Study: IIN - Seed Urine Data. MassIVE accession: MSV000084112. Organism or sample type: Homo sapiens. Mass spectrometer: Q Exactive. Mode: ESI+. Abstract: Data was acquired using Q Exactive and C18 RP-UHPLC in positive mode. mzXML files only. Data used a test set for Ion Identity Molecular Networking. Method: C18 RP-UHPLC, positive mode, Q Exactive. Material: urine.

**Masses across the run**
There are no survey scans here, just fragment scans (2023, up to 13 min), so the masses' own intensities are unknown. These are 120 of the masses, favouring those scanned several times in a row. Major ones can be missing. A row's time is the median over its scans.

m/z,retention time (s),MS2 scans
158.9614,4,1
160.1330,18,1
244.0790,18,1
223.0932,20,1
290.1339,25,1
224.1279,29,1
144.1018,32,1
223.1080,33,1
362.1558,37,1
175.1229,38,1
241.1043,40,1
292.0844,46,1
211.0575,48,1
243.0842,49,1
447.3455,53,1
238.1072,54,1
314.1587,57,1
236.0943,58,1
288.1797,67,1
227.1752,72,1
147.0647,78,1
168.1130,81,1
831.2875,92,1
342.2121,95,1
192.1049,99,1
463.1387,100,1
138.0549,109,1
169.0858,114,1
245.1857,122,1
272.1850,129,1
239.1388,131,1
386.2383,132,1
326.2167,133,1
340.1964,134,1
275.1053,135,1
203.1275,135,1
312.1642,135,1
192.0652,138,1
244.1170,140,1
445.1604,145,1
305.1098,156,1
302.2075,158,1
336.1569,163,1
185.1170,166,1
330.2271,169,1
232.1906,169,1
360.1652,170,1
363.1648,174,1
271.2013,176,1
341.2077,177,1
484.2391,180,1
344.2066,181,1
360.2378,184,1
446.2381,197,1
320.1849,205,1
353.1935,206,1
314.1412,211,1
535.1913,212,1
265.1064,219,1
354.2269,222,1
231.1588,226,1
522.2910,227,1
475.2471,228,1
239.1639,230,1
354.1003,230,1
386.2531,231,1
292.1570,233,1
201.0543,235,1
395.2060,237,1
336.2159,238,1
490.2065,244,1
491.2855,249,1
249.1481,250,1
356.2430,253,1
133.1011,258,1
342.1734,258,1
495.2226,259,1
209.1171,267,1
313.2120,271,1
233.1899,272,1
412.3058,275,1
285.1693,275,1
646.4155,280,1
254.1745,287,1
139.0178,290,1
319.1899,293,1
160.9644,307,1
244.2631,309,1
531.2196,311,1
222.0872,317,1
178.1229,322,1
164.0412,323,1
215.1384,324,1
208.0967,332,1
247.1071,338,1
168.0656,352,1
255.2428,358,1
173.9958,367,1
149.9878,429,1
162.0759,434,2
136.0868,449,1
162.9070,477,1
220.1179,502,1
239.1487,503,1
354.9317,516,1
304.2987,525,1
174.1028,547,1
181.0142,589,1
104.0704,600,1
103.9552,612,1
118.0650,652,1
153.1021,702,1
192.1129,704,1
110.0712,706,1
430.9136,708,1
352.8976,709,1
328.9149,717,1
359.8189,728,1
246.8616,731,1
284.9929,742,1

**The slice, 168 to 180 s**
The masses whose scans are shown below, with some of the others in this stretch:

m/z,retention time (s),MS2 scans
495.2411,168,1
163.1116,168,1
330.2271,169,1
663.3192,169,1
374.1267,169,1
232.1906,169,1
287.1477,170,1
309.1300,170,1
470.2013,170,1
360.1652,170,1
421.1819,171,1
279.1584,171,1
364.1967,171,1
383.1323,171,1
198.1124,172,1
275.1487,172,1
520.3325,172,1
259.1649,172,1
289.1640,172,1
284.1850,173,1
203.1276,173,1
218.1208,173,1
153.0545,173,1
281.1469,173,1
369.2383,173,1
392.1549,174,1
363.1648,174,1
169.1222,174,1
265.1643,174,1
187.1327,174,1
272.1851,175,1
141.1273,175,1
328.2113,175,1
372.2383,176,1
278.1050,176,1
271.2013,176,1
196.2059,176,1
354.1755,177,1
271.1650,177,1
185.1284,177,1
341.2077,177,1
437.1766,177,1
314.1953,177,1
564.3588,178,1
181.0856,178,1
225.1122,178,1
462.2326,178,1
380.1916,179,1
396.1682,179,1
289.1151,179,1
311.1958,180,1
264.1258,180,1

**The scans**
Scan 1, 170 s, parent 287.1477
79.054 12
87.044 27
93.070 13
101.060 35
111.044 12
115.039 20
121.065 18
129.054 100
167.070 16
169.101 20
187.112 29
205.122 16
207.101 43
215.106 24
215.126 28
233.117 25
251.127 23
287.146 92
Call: Ion C12H24NaO6+, likely [M+Na]+ of C12H24O6; structure open. A better scan would help confirm this. Confidence 0.75.
Peak assignments: 79.054 = C6H7+ | 87.044 = C4H7O2+ | 93.070 = C7H9+ | 101.060 = C5H9O2+ | 111.044 = C6H7O2+ | 115.039 = C5H7O3+ | 121.065 = C8H9O+ | 129.054 = C6H9O3+ | 167.070 = C9H11O3+ | 215.126 = C9H20NaO4+ (C3H4O2 lost) | 287.146 = precursor
Structure candidates for C12H24O6 [M+Na]+, most likely first: 3-[2-[2-(2-propoxyethoxy)ethoxy]ethoxy]propanoic acid, CCCOCCOCCOCCOCCC(=O)O: 8% | 2-hexoxy-6-(hydroxymethyl)oxane-3,4,5-triol, CCCCCCOC1OC(CO)C(O)C(O)C1O: 3% | none of these: 89%

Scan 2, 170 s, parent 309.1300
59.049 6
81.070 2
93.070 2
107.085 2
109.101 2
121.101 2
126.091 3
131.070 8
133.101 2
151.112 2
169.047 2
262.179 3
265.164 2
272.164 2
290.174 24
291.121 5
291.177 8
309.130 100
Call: Appears at about the same time as scan 1, and together they fit one molecule, C12H24O6, as [M+Na]+ there and [M+2Na-H]+ here. Going by this scan only: Ion formula probably C11H21N2O8+. This spectrum alone may not be enough to confirm it.

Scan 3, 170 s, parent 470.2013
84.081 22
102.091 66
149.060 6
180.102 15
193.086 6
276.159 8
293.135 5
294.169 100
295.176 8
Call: Ion formula probably C22H32NO10+. Confidence 0.66.
Peak assignments: 84.081 = C5H10N+ | 102.091 = C5H12NO+ | 149.060 = C9H9O2+ | 180.102 = C10H14NO2+ | 193.086 = C11H13O3+ | 276.159 = C16H22NO3+ | 294.169 = C16H24NO4+ | 295.176 = C13H27O7+

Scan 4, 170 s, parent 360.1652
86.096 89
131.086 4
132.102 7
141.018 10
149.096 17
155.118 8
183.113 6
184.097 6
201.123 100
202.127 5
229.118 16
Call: Composition C16H26NO8+; not identified further. A better scan would help confirm this. Some main peaks are unassigned, so the spectrum may be mixed.

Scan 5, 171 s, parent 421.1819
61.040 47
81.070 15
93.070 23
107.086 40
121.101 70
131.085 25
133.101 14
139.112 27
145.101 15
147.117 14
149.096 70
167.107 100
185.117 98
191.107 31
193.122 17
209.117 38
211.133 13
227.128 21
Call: Ranked ion formulas (unconfirmed): C17H29N2O10+, score 0.70. The first would be C17H28N2O10 as [M+H]+. Assuming C17H29N2O10+: fragment formulas: 227.128 C12H19O4+, 211.133 C12H19O3+, 209.117 C12H17O3+, 193.122 C12H17O2+, 191.107 C12H15O2+, 185.117 C10H17O3+, 167.107 C10H15O2+, 149.096 C10H13O+, 147.117 C11H15+, 145.101 C11H13+, 139.112 C9H15O+, 133.101 C10H13+, 131.085 C10H11+, 121.101 C9H13+, 107.086 C8H11+, 93.070 C7H9+, 81.070 C6H9+. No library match.

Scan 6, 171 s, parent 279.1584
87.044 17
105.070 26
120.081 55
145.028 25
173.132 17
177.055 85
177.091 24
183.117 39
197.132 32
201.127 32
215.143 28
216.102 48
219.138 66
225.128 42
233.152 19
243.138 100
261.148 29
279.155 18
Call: Ion C16H23O4+; neutral C16H22O4, RDBE 6; structure open.
Peak assignments: 87.044 = C4H7O2+ | 105.070 = C8H9+ | 145.028 = C9H5O2+ | 173.132 = C13H17+ | 177.055 = C10H9O3+ | 177.091 = C11H13O2+ | 183.117 = C14H15+ | 197.132 = C15H17+ | 201.127 = C14H17O+ (C2H6O3 lost) | 215.143 = C15H19O+ (CH2O2 + H2O lost) | 219.138 = C14H19O2+ (C2H4O2 lost) | 225.128 = C16H17O+ (3 H2O lost) | 233.152 = C15H21O2+ (CH2O2 lost) | 243.138 = C16H19O2+ (2 H2O lost) | 261.148 = C16H21O3+ (H2O lost)

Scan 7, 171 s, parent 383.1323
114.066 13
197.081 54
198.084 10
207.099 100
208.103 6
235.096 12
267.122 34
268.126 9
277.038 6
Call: Ion formula probably C16H24NaO9+. A better scan would help confirm this. Confidence 0.68.
Peak assignments: 197.081 = C10H13O4+ | 207.099 = C10H16NaO3+ | 235.096 = C13H15O4+ | 267.122 = C14H19O5+

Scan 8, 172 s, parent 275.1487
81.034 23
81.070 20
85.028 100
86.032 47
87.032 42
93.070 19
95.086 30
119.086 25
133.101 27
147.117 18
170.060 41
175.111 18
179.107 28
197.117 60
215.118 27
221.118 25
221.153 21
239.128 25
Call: Ion formula probably C13H23O6+. Confidence 0.61.
Peak assignments: 81.034 = C5H5O+ | 81.070 = C6H9+ | 85.028 = C4H5O2+ | 93.070 = C7H9+ | 95.086 = C7H11+ | 119.086 = C9H11+ | 133.101 = C10H13+ | 147.117 = C11H15+ | 175.111 = C12H15O+ | 179.107 = C11H15O2+ | 197.117 = C11H17O3+ (C2H6O3 lost) | 221.118 = C13H17O3+ (3 H2O lost) | 239.128 = C13H19O4+ (2 H2O lost)

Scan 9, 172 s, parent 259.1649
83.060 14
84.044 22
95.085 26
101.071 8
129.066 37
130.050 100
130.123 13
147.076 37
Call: [M+H]+ of C12H22N2O4; a weak lead is 4-methylhexanoylglutamine, CCC(C)CCC(=O)NC(CCC(N)=O)C(=O)O or something close to it. Confidence 0.53. Class: Carboxylic acids and derivatives.
Peak assignments: 83.060 = C4H7N2+ | 84.044 = C4H6NO+ | 95.085 = C7H11+ | 101.071 = C4H9N2O+ | 129.066 = C5H9N2O2+ | 130.050 = C5H8NO3+ | 130.123 = C7H16NO+ | 147.076 = C5H11N2O3+

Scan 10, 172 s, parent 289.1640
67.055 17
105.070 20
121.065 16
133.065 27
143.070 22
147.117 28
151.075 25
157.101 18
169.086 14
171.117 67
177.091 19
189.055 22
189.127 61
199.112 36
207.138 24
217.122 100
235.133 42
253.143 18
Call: Ion formula probably C14H25O6+. Confidence 0.66.
Peak assignments: 67.055 = C5H7+ | 105.070 = C8H9+ | 121.065 = C8H9O+ | 133.065 = C9H9O+ | 143.070 = C7H11O3+ | 147.117 = C11H15+ | 151.075 = C9H11O2+ | 157.101 = C12H13+ | 169.086 = C9H13O3+ | 171.117 = C13H15+ | 177.091 = C11H13O2+ | 189.127 = C13H17O+ | 199.112 = C14H15O+ | 207.138 = C13H19O2+ | 217.122 = C14H17O2+ | 235.133 = C14H19O3+ (3 H2O lost) | 253.143 = C14H21O4+ (2 H2O lost)

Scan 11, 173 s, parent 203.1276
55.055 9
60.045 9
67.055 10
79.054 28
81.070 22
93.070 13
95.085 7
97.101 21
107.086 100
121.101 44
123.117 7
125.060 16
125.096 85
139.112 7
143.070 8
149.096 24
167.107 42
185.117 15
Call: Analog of 2-[(2R,5S)-5-[(2S)-2-hydroxybutyl]oxolan-2-yl]propanoic acid (CCC(O)CC1CCC(C(C)C(=O)O)O1); mass difference -14.0157, -CH2. 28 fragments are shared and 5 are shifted. Likely C10H18O4, observed as [M+H]+. Likely change: one CH2 fewer (demethylated form or lower homolog). Treat the relationship as a lead only.
Peak assignments: 55.055 = C4H7+ | 67.055 = C5H7+ | 79.054 = C6H7+ | 81.070 = C6H9+ | 93.070 = C7H9+ | 95.085 = C7H11+ | 97.101 = C7H13+ | 107.086 = C8H11+ | 121.101 = C9H13+ | 125.060 = C7H9O2+ | 125.096 = C8H13O+ (C2H6O3 lost) | 139.112 = C9H15O+ (CH2O2 + H2O lost) | 143.070 = C7H11O3+ (C3H8O lost) | 149.096 = C10H13O+ (3 H2O lost) | 167.107 = C10H15O2+ (2 H2O lost)

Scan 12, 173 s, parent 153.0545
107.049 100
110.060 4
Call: Ion C8H9O3+, likely [M+H]+ of C8H8O3; structure open. Confidence 0.80.
Peak assignments: 107.049 = C7H7O+ (CH2O2 lost)
Structure candidates for C8H8O3 [M+H]+, most likely first: 4-hydroxyphenylacetic acid, O=C(O)Cc1ccc(O)cc1: 23% | 3-Hydroxyphenylacetic acid, O=C(O)Cc1cccc(O)c1: 7% | 2,4'-dihydroxyacetophenone, O=C(CO)c1ccc(O)cc1: 4% | none of these: 66%

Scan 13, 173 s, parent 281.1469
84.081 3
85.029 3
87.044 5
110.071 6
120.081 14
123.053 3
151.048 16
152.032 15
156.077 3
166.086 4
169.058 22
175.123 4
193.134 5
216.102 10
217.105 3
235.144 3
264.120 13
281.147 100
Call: Elutes with scan 9, and the two masses fit one molecule, C12H22N2O4, as [M+H]+ there and [M+Na]+ here. [M+Na]+ of C12H22N2O4; probably Gln-C7:0, CCCCCCC(=O)NC(CCC(N)=O)C(=O)O or a near isomer. Confidence 0.77. Class: Carboxylic acids and derivatives.
Peak assignments: 84.081 = C5H10N+ | 85.029 = C4H5O2+ | 87.044 = C4H7O2+ | 120.081 = C8H10N+ | 123.053 = C4H8N2NaO+ | 151.048 = C5H8N2NaO2+ | 152.032 = C5H7NNaO3+ | 166.086 = C9H12NO2+ | 169.058 = C5H10N2NaO3+ | 175.123 = C11H15N2+ | 193.134 = C11H17N2O+ | 264.120 = C12H19NNaO4+ (NH3 lost) | 281.147 = precursor

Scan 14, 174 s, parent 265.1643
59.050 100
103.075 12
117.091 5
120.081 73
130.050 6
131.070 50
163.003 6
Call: By mass alone: 131.070 C6H11O3+, 120.081 C8H10N+, 103.075 C5H11O2+, 59.050 C3H7O+. No formula scored well. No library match.

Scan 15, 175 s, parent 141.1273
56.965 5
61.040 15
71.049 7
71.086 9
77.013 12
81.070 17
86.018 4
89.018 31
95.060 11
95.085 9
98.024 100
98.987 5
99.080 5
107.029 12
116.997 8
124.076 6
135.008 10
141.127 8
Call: Ion C9H17O+, likely [M+H]+ of C9H16O; structure open. Some main peaks are unassigned, so the spectrum may be mixed.

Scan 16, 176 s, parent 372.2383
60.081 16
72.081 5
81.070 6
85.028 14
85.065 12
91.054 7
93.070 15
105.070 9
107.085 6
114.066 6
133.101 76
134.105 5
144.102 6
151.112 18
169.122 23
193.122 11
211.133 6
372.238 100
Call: Ion C19H34NO6+, likely [M+H]+ of C19H33NO6; structure open. A better scan would help confirm this. Confidence 0.72.
Peak assignments: 60.081 = C3H10N+ | 72.081 = C4H10N+ | 81.070 = C6H9+ | 85.028 = C4H5O2+ | 85.065 = C5H9O+ | 91.054 = C7H7+ | 93.070 = C7H9+ | 105.070 = C8H9+ | 107.085 = C8H11+ | 133.101 = C10H13+ | 144.102 = C7H14NO2+ | 151.112 = C10H15O+ | 169.122 = C10H17O2+ | 193.122 = C12H17O2+ | 211.133 = C12H19O3+ | 372.238 = precursor

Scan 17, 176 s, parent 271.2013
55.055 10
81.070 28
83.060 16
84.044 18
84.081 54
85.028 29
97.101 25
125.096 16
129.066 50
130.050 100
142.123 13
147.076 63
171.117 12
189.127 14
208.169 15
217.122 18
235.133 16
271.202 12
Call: Ion formula probably C14H27N2O3+. Confidence 0.51.
Peak assignments: 55.055 = C4H7+ | 81.070 = C6H9+ | 83.060 = C4H7N2+ | 84.044 = C4H6NO+ | 84.081 = C5H10N+ | 85.028 = C4H5O2+ | 97.101 = C7H13+ | 125.096 = C8H13O+ | 129.066 = C5H9N2O2+ | 130.050 = C5H8NO3+ | 142.123 = C8H16NO+ | 147.076 = C5H11N2O3+ | 171.117 = C13H15+ | 189.127 = C13H17O+ | 208.169 = C13H22NO+ (CH5NO2 lost) | 271.202 = precursor

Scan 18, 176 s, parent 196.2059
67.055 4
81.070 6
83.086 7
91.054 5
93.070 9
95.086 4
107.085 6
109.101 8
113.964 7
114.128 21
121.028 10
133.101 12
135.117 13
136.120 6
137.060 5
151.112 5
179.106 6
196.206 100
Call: [M+H]+ of C13H25N; probably N,N-Dicyclohexylmethylamine, CN(C1CCCCC1)C1CCCCC1 or a near isomer.

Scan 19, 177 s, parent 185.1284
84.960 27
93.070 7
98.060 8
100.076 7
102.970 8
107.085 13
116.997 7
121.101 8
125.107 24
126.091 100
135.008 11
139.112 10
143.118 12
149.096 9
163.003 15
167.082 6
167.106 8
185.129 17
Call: Ion C9H17N2O2+, likely [M+H]+ of C9H16N2O2; structure open. Confidence 0.74.
Peak assignments: 93.070 = C7H9+ (C2H8N2O2 lost) | 98.060 = C5H8NO+ (C4H9NO lost) | 100.076 = C5H10NO+ (C4H7NO lost) | 107.085 = C8H11+ (CH6N2O2 lost) | 125.107 = C7H13N2+ (C2H4O2 lost) | 126.091 = C7H12NO+ (C2H5NO lost) | 143.118 = C7H15N2O+ (C2H2O lost) | 185.129 = precursor
Structure candidates for C9H16N2O2 [M+H]+, most likely first: N-[3-(2-oxopyrrolidin-1-yl)propyl]acetamide, CC(=O)NCCCN1CCCC1=O: 46% | none of these: 54%

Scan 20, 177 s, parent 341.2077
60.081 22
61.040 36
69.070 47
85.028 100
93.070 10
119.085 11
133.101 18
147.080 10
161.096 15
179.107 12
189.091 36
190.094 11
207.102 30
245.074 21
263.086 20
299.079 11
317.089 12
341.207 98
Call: Ion formula probably C17H29N2O5+. A better scan would help confirm this. Confidence 0.70.
Peak assignments: 60.081 = C3H10N+ | 69.070 = C5H9+ | 85.028 = C4H5O2+ | 93.070 = C7H9+ | 119.085 = C9H11+ | 133.101 = C10H13+ | 147.080 = C10H11O+ | 161.096 = C11H13O+ | 179.107 = C11H15O2+ | 207.102 = C12H15O3+ | 341.207 = precursor

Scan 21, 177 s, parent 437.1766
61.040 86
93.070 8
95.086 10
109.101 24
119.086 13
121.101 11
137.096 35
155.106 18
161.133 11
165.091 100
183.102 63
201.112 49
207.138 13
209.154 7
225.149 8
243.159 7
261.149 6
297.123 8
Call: Ranked ion formulas (unconfirmed): C17H29N2O11+, score 0.82. The first would be C17H28N2O11 as [M+H]+. Assuming C17H29N2O11+: peaks explained: 261.149 C16H21O3+, 243.159 C13H23O4+, 225.149 C13H21O3+, 209.154 C13H21O2+, 207.138 C13H19O2+, 201.112 C10H17O4+, 183.102 C10H15O3+, 165.091 C10H13O2+, 161.133 C12H17+, 155.106 C9H15O2+, 137.096 C9H13O+, 121.101 C9H13+, 119.086 C9H11+, 109.101 C8H13+, 95.086 C7H11+, 93.070 C7H9+. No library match.

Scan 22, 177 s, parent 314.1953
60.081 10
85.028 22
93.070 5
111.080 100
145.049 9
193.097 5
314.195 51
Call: Ion formula probably C16H28NO5+. This ion alone may not settle the call. Confidence 0.62.
Peak assignments: 60.081 = C3H10N+ | 85.028 = C4H5O2+ | 93.070 = C7H9+ | 111.080 = C7H11O+ | 145.049 = C6H9O4+ | 314.195 = precursor

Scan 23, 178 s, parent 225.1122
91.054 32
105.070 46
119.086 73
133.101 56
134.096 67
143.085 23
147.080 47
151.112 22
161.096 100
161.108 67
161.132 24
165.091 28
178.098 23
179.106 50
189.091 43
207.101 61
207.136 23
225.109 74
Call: Neutral losses: H2O to 207.101, 2 H2O to 189.091, CH2O2 to 179.106, CH2O2 + H2O to 161.096. By mass alone: 161.108 C10H13N2+, 151.112 C10H15O+, 134.096 C9H12N+, 133.101 C10H13+, 119.086 C9H11+, 105.070 C8H9+, 91.054 C7H7+. No formula scored well. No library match.

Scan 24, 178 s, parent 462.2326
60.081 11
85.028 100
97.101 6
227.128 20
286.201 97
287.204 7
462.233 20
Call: Ion C21H36NO10+, likely [M+H]+ of C21H35NO10; structure open. Confidence 0.86.
Peak assignments: 60.081 = C3H10N+ | 85.028 = C4H5O2+ | 97.101 = C7H13+ | 227.128 = C12H19O4+ | 286.201 = C15H28NO4+ | 462.233 = precursor

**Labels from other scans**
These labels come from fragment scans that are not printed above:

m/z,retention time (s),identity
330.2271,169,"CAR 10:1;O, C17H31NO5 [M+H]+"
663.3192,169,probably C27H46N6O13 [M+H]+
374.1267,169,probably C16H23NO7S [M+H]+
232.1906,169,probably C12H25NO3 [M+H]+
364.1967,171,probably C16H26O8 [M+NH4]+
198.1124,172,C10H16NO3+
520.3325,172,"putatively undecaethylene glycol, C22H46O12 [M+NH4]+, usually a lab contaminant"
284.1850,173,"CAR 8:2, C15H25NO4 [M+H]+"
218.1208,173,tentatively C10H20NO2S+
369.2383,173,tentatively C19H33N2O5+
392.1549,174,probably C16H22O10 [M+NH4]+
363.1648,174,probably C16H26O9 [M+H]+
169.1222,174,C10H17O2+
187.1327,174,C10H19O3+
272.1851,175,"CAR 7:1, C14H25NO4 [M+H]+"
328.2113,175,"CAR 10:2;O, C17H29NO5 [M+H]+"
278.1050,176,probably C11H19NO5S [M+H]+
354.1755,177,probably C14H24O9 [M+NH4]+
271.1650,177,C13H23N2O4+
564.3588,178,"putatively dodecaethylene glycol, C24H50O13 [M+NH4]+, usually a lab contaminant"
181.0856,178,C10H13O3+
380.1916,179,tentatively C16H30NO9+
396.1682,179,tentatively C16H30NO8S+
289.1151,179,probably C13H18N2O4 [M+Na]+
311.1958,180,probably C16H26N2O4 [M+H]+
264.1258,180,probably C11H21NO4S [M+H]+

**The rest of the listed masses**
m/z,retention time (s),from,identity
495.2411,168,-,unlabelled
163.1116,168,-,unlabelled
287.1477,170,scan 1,probably C12H24O6 [M+Na]+
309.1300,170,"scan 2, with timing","tentatively C11H21N2O8+, though it may just be [M+2Na-H]+ of the molecule that gives 287.1477 (C12H24O6)"
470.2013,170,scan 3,tentatively C22H32NO10+
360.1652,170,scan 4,probably C16H26NO8+ (the spectrum may be mixed)
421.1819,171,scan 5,unlabelled
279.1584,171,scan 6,C16H23O4+
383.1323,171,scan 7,tentatively C16H24NaO9+
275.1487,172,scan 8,tentatively C13H23O6+
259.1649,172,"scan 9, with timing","tentatively 4-methylhexanoylglutamine or an isomer, C12H22N2O4 [M+H]+, though it may just be [M+H]+ of the molecule that gives 281.1469 (likely Gln-C7:0 or an isomer)"
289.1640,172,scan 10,tentatively C14H25O6+
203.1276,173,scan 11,probably C10H18O4 [M+H]+
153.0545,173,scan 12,probably C8H8O3 [M+H]+
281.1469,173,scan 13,"likely Gln-C7:0 or an isomer, C12H22N2O4 [M+Na]+"
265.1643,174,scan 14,unlabelled
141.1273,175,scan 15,probably C9H16O [M+H]+ (the spectrum may be mixed)
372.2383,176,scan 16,probably C19H33NO6 [M+H]+
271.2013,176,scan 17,tentatively C14H27N2O3+
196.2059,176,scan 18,"likely N,N-Dicyclohexylmethylamine or an isomer, C13H25N [M+H]+, usually a lab contaminant"
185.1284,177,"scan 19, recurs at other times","probably C9H16N2O2 [M+H]+ (perhaps background, or a peak's tail)"
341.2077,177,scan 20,tentatively C17H29N2O5+
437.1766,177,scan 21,unlabelled
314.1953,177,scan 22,tentatively C16H28NO5+
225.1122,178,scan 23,unlabelled
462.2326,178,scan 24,probably C21H35NO10 [M+H]+